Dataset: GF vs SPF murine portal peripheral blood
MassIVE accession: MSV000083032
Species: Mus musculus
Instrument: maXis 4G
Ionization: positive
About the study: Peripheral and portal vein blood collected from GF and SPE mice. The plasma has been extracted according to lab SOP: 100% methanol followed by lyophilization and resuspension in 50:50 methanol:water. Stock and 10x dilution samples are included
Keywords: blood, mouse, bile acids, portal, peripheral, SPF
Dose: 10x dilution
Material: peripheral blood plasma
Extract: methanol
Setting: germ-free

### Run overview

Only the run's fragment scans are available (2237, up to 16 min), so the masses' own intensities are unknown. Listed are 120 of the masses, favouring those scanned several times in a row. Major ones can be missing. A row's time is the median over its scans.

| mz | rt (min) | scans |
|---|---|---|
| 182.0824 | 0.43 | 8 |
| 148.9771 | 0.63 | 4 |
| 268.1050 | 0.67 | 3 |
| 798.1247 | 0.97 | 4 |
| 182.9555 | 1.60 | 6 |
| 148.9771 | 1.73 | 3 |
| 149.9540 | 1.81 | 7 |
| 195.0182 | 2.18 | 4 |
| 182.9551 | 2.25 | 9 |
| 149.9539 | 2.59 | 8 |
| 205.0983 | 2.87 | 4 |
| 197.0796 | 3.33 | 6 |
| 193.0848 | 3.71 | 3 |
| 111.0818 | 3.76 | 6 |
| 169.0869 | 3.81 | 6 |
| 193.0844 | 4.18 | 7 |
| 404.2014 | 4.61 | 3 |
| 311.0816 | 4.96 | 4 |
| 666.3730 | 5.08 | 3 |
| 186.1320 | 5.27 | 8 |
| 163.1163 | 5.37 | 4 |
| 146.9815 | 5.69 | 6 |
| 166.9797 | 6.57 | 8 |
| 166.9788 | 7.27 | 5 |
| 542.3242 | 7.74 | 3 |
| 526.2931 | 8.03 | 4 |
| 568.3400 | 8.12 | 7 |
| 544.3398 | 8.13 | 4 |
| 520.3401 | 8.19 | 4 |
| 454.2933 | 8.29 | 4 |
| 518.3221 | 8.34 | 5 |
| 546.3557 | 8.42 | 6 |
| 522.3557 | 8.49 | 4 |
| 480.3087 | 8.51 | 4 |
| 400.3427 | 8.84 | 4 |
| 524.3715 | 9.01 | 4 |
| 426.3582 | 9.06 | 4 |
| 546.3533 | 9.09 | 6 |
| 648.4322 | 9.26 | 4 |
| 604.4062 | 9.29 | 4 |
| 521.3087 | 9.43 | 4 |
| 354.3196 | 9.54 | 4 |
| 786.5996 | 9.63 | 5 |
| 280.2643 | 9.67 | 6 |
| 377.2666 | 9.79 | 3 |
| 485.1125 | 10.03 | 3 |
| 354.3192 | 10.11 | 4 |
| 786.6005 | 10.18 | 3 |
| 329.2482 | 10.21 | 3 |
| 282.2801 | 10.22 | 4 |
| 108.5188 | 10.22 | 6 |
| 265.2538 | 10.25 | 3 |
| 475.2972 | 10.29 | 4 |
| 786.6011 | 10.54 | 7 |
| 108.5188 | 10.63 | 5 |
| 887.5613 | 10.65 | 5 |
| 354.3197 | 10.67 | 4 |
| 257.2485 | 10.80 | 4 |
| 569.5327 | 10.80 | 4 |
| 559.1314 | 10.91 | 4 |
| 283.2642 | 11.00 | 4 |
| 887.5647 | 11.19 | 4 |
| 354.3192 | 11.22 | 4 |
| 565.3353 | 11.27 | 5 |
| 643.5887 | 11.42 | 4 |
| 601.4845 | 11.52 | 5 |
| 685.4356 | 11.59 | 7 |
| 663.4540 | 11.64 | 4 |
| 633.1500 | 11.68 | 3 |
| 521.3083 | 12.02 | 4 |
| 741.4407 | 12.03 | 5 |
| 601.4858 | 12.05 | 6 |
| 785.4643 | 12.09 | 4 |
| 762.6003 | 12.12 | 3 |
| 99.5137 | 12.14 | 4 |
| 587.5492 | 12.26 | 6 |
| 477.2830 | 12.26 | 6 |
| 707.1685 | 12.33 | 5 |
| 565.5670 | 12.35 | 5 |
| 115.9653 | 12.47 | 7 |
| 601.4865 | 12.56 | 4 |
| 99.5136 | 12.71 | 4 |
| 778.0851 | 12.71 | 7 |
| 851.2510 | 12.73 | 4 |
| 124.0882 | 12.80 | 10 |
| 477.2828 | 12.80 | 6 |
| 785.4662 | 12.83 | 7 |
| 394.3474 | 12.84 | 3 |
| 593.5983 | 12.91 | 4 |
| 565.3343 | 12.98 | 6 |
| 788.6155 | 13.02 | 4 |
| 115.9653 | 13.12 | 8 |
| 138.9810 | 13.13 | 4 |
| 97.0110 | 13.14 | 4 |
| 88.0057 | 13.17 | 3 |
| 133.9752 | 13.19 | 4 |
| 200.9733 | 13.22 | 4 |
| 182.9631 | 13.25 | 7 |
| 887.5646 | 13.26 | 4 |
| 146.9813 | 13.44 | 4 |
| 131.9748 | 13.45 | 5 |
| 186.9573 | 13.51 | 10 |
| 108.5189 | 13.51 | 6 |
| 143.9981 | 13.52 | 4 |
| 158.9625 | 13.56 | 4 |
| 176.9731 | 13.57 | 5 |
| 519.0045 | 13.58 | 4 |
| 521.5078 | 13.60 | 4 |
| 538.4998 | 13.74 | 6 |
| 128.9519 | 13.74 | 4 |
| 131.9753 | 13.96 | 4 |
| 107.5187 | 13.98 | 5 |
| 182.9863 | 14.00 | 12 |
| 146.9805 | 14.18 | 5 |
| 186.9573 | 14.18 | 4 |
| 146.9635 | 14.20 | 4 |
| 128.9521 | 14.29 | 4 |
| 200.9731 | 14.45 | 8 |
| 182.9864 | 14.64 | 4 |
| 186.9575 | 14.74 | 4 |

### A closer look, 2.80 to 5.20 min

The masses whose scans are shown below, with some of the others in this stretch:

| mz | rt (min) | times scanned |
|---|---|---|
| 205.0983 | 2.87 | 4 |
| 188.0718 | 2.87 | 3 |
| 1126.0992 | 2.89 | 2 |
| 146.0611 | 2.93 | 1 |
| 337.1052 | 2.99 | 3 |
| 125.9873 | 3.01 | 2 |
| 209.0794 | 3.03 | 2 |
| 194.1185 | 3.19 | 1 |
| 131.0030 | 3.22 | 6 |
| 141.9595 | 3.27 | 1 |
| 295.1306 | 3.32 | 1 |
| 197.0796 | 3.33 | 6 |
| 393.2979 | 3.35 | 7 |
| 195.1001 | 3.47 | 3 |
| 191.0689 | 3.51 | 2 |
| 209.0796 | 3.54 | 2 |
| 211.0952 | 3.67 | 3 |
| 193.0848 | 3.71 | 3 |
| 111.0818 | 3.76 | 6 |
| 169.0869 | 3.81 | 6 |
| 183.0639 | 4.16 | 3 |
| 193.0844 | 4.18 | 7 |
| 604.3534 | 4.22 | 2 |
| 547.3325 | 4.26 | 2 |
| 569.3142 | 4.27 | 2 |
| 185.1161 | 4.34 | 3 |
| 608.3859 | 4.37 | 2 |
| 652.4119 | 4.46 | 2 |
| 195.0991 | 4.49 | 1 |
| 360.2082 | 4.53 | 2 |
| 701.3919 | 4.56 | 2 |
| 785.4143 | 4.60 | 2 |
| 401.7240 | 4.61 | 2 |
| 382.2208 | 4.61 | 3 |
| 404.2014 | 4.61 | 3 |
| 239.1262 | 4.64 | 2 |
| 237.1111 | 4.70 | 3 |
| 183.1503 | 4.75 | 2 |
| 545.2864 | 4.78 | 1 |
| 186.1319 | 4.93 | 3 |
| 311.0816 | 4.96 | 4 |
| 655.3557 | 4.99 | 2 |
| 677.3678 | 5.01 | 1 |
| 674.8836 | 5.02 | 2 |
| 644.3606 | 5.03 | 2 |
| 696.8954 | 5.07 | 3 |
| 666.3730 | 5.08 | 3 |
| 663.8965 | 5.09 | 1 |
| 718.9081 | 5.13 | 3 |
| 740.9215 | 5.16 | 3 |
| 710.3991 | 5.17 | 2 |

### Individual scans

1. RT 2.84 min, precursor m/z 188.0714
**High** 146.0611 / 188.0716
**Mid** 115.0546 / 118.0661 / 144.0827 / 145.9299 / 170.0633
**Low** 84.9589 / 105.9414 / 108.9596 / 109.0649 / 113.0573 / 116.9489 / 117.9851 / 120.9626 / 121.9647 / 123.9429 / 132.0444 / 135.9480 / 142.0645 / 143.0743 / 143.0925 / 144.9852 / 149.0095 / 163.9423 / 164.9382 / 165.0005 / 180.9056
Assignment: Composition C11H10NO2+; not identified further. (p = 0.98).
Peaks:
  188.0716 = precursor
  146.0611 = C9H8NO+ loss of C2H2O
  132.0444 = C8H6NO+ loss of C3H4O
  118.0661 = C8H8N+ loss of C3H2O2
  115.0546 = C9H7+ loss of C2H3NO2

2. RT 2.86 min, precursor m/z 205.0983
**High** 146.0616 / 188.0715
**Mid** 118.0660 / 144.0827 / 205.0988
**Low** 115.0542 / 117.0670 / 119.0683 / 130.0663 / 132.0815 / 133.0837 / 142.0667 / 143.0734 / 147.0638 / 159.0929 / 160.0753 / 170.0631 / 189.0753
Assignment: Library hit: Tryptophan; C11H12N2O2; [M+H]+; OC(=O)C(N)Cc1c[nH]c2ccccc12. Alternative with the same formula: O=C(O)CNCc1c[nH]c2ccccc12. (Organoheterocyclic compounds / Indoles and derivatives).
Peaks:
  205.0988 = precursor
  188.0715 = C11H10NO2+ loss of NH3
  159.0929 = C10H11N2+ loss of CH2O2
  146.0616 = C9H8NO+ loss of C2H5NO
  142.0667 = C10H8N+ loss of CH5NO2
  132.0815 = C9H10N+ loss of C2H3NO2
  130.0663 = C9H8N+ loss of C2H5NO2
  118.0660 = C8H8N+ loss of C3H5NO2
  117.0670 = C4H9N2O2+ loss of C7H4
  115.0542 = C9H7+ loss of C2H6N2O2

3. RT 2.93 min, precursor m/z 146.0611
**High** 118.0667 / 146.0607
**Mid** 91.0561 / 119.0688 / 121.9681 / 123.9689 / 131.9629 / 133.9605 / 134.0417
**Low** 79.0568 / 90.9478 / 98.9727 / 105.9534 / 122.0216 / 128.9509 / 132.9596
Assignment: Composition C9H8NO+; not identified further. (p = 0.92).
Peaks:
  146.0607 = precursor
  118.0667 = C8H8N+ loss of CO

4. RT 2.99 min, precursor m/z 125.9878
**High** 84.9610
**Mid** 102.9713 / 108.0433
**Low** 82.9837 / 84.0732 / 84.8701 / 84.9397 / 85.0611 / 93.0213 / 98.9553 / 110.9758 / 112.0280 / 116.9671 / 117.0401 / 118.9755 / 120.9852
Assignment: Reads as inorganic or metal-containing ion. This scan alone may not settle the call. (p = 0.74)

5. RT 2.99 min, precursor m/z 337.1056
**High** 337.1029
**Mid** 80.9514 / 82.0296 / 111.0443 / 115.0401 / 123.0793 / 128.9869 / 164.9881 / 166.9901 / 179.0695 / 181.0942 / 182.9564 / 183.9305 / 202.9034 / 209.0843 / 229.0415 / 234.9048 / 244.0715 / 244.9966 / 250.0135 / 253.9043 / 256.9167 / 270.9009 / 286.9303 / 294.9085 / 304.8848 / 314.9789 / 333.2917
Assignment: Unassigned.

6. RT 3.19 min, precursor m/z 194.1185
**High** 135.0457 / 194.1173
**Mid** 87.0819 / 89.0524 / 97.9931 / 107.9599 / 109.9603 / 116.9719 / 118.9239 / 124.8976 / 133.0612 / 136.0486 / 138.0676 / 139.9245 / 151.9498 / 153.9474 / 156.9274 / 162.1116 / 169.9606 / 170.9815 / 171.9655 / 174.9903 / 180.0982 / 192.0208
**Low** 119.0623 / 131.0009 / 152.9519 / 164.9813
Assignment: Tentative composition C11H16NO2+. This scan alone may not settle the call. Some main peaks are unassigned, so the spectrum may be mixed.

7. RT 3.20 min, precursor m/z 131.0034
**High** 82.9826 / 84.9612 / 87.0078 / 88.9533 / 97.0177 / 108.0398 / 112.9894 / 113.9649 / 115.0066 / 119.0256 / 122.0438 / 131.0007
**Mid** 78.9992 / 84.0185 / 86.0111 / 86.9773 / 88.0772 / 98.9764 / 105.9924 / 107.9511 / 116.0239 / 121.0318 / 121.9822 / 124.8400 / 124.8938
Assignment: Mass differences fit C2H6O to 84.9612.

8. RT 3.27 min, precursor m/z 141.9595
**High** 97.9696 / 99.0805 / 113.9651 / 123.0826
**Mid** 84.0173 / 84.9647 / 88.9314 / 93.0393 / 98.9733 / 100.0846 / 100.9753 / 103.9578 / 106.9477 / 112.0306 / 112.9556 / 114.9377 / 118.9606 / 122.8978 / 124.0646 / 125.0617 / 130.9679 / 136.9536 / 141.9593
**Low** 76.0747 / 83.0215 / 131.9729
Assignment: Reads as inorganic or metal-containing ion. This scan alone may not settle the call. (p = 0.76)

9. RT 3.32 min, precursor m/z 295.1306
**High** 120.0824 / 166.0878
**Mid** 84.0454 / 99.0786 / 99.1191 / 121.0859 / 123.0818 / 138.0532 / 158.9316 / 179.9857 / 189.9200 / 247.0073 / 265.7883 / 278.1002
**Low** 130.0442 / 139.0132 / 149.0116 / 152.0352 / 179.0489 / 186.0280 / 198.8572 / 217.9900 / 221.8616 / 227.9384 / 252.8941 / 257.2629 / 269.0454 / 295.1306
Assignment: Likely formula C14H18N2O5 ([M+H]+, ion C14H19N2O5+). This scan alone may not settle the call. (p = 0.82).
Ranked candidates for C14H18N2O5 [M+H]+:
  Glutamylphenylalanine, NC(CCC(=O)NC(Cc1ccccc1)C(=O)O)C(=O)O (29%)
  something else (71%)
Peaks:
  295.1306 = precursor
  166.0878 = C9H12NO2+
  152.0352 = C7H6NO3+
  123.0818 = C8H11O+
  120.0824 = C8H10N+
  84.0454 = C4H6NO+

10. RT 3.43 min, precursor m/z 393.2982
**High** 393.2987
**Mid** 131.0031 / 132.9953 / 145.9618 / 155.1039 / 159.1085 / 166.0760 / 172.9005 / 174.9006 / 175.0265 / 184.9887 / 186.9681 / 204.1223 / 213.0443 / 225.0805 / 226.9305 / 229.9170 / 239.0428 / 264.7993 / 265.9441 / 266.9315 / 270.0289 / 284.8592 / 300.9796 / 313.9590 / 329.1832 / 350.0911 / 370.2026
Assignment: Composition C22H42NaO4+; not identified further. This ion alone may not settle the call. Some main peaks are unassigned, so the spectrum may be mixed.

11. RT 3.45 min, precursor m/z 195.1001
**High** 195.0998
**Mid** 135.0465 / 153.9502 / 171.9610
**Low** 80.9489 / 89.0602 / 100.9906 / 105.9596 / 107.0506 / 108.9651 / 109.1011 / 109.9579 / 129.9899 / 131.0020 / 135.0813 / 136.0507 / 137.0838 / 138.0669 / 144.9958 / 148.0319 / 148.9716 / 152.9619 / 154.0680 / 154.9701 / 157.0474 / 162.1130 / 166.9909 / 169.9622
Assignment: Mass differences fit C3H2O3 to 109.1011.

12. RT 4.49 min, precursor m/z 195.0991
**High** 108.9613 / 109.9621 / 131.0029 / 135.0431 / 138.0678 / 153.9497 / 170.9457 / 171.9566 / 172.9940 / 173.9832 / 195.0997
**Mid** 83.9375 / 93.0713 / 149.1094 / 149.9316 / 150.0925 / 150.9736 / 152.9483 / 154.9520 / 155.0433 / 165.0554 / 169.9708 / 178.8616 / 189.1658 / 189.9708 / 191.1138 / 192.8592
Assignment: Tentative composition C9H16NaO3+. This scan alone may not settle the call. Some main peaks are unassigned, so the spectrum may be mixed.

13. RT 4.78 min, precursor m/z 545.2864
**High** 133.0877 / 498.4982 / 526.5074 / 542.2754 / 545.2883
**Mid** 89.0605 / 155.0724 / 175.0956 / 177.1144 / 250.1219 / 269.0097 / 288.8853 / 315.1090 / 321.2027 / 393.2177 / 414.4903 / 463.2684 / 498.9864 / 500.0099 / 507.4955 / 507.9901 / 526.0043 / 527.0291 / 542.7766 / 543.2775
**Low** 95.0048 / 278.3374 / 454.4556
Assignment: Not annotated.

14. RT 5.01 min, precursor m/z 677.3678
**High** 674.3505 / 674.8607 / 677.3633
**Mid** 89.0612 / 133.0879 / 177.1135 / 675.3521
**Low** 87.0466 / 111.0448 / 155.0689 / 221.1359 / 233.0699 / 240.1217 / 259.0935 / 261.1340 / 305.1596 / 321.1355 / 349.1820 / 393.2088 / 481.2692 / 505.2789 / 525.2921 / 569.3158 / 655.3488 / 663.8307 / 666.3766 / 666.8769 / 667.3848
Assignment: No confident match or formula.

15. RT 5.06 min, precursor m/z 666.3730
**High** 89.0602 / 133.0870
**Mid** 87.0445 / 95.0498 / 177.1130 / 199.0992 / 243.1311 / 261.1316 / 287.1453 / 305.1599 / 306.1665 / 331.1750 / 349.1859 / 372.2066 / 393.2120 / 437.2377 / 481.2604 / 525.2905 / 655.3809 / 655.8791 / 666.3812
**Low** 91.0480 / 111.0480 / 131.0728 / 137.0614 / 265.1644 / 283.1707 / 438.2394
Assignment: Not annotated.

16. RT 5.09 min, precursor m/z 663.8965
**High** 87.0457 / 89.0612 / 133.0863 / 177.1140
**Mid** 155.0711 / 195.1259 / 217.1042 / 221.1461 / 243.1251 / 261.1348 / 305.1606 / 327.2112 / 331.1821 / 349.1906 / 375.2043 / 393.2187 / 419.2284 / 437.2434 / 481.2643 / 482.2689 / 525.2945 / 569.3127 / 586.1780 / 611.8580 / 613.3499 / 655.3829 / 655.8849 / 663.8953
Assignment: Unknown.

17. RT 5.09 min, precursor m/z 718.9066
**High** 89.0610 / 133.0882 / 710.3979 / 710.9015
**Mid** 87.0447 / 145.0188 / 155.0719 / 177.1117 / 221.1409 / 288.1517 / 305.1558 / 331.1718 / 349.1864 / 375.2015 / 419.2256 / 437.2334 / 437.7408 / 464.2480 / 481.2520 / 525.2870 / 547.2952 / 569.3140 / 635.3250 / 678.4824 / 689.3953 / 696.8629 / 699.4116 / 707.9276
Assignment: No confident match or formula.

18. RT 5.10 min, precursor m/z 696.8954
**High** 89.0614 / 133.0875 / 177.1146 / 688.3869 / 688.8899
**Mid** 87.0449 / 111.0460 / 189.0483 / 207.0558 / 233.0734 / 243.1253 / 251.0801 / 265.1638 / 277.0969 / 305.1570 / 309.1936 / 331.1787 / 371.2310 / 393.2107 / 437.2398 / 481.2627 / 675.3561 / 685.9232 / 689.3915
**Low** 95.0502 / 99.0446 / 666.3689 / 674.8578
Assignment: Unassigned.

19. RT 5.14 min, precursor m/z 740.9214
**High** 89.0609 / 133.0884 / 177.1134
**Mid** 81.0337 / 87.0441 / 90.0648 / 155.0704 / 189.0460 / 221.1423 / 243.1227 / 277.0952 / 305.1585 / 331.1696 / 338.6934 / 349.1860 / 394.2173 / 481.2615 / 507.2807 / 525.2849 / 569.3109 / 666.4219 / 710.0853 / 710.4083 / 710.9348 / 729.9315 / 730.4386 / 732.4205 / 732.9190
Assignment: Unassigned.

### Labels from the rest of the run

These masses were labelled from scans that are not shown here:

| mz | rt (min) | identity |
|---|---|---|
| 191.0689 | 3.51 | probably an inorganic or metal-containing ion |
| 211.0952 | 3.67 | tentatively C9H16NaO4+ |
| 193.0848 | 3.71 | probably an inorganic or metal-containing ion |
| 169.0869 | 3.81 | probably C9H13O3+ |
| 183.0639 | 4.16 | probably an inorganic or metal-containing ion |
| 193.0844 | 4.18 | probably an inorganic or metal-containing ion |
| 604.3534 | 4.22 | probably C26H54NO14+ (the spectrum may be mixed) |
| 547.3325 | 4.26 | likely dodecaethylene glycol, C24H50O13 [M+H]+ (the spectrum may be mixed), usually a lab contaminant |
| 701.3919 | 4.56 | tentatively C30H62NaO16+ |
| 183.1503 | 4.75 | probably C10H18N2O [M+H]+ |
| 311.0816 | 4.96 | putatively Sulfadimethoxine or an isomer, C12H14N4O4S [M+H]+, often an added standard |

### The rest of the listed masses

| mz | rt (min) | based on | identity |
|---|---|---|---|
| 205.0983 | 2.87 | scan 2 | putatively Tryptophan or an isomer, C11H12N2O2 [M+H]+ |
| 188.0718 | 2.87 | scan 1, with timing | probably [M+H-NH3]+ of the molecule that gives 205.0983 (putatively Tryptophan or an isomer) |
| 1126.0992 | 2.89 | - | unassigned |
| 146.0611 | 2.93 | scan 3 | C9H8NO+ |
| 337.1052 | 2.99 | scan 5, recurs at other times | unassigned (perhaps background, or a peak's tail) |
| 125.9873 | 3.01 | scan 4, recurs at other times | probably an inorganic or metal-containing ion (perhaps background, or a peak's tail) |
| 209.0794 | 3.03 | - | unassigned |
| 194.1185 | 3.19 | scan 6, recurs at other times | tentatively C11H16NO2+ (the spectrum may be mixed) (perhaps background, or a peak's tail) |
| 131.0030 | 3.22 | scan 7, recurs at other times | unassigned (perhaps background, or a peak's tail) |
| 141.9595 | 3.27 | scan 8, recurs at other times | probably an inorganic or metal-containing ion (perhaps background, or a peak's tail) |
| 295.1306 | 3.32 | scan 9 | probably C14H18N2O5 [M+H]+ |
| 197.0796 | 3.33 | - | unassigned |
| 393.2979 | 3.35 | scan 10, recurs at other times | probably C22H42NaO4+ (the spectrum may be mixed) (perhaps background, or a peak's tail) |
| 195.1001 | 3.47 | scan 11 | unassigned |
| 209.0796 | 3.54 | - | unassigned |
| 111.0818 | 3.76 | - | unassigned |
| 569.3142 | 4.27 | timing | probably [M+Na]+ of the molecule that gives 547.3325 (likely dodecaethylene glycol), usually a lab contaminant |
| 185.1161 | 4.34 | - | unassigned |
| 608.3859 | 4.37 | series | probably a PEG-type polymer or detergent, one of a series with steps of C2H4O |
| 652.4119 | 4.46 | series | probably a PEG-type polymer or detergent, one of a series with steps of C2H4O |
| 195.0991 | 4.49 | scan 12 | tentatively C9H16NaO3+ (the spectrum may be mixed) |
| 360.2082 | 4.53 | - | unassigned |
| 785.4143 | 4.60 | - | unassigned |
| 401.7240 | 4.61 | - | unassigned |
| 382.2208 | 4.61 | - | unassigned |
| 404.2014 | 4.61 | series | probably a PEG-type polymer or detergent, one of a series with steps of C2H4O |
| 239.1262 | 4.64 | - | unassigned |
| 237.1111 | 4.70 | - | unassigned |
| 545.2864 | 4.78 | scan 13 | unassigned |
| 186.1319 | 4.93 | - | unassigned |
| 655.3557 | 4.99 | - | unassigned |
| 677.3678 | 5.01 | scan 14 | unassigned |
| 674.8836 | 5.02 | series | probably a PEG-type polymer or detergent, one of a series with steps of C2H4O |
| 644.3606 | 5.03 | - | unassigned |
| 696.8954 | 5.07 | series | probably a PEG-type polymer or detergent, one of a series with steps of C2H4O |
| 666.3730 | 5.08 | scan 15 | unassigned |
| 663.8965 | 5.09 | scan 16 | unassigned |
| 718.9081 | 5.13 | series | probably a PEG-type polymer or detergent, one of a series with steps of C2H4O |
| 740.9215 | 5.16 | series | probably a PEG-type polymer or detergent, one of a series with steps of C2H4O |
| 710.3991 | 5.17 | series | probably a PEG-type polymer or detergent, one of a series with steps of C2H4O |

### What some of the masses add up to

- At 2.87 min, 2 masses probably come from one molecule, putatively Tryptophan or an isomer (C11H12N2O2): 205.0983 [M+H]+ and 188.0718 [M+H-NH3]+.
- At 4.26 min, 2 masses probably come from one molecule, likely dodecaethylene glycol (C24H50O13), usually a lab contaminant: 547.3325 [M+H]+ and 569.3142 [M+Na]+.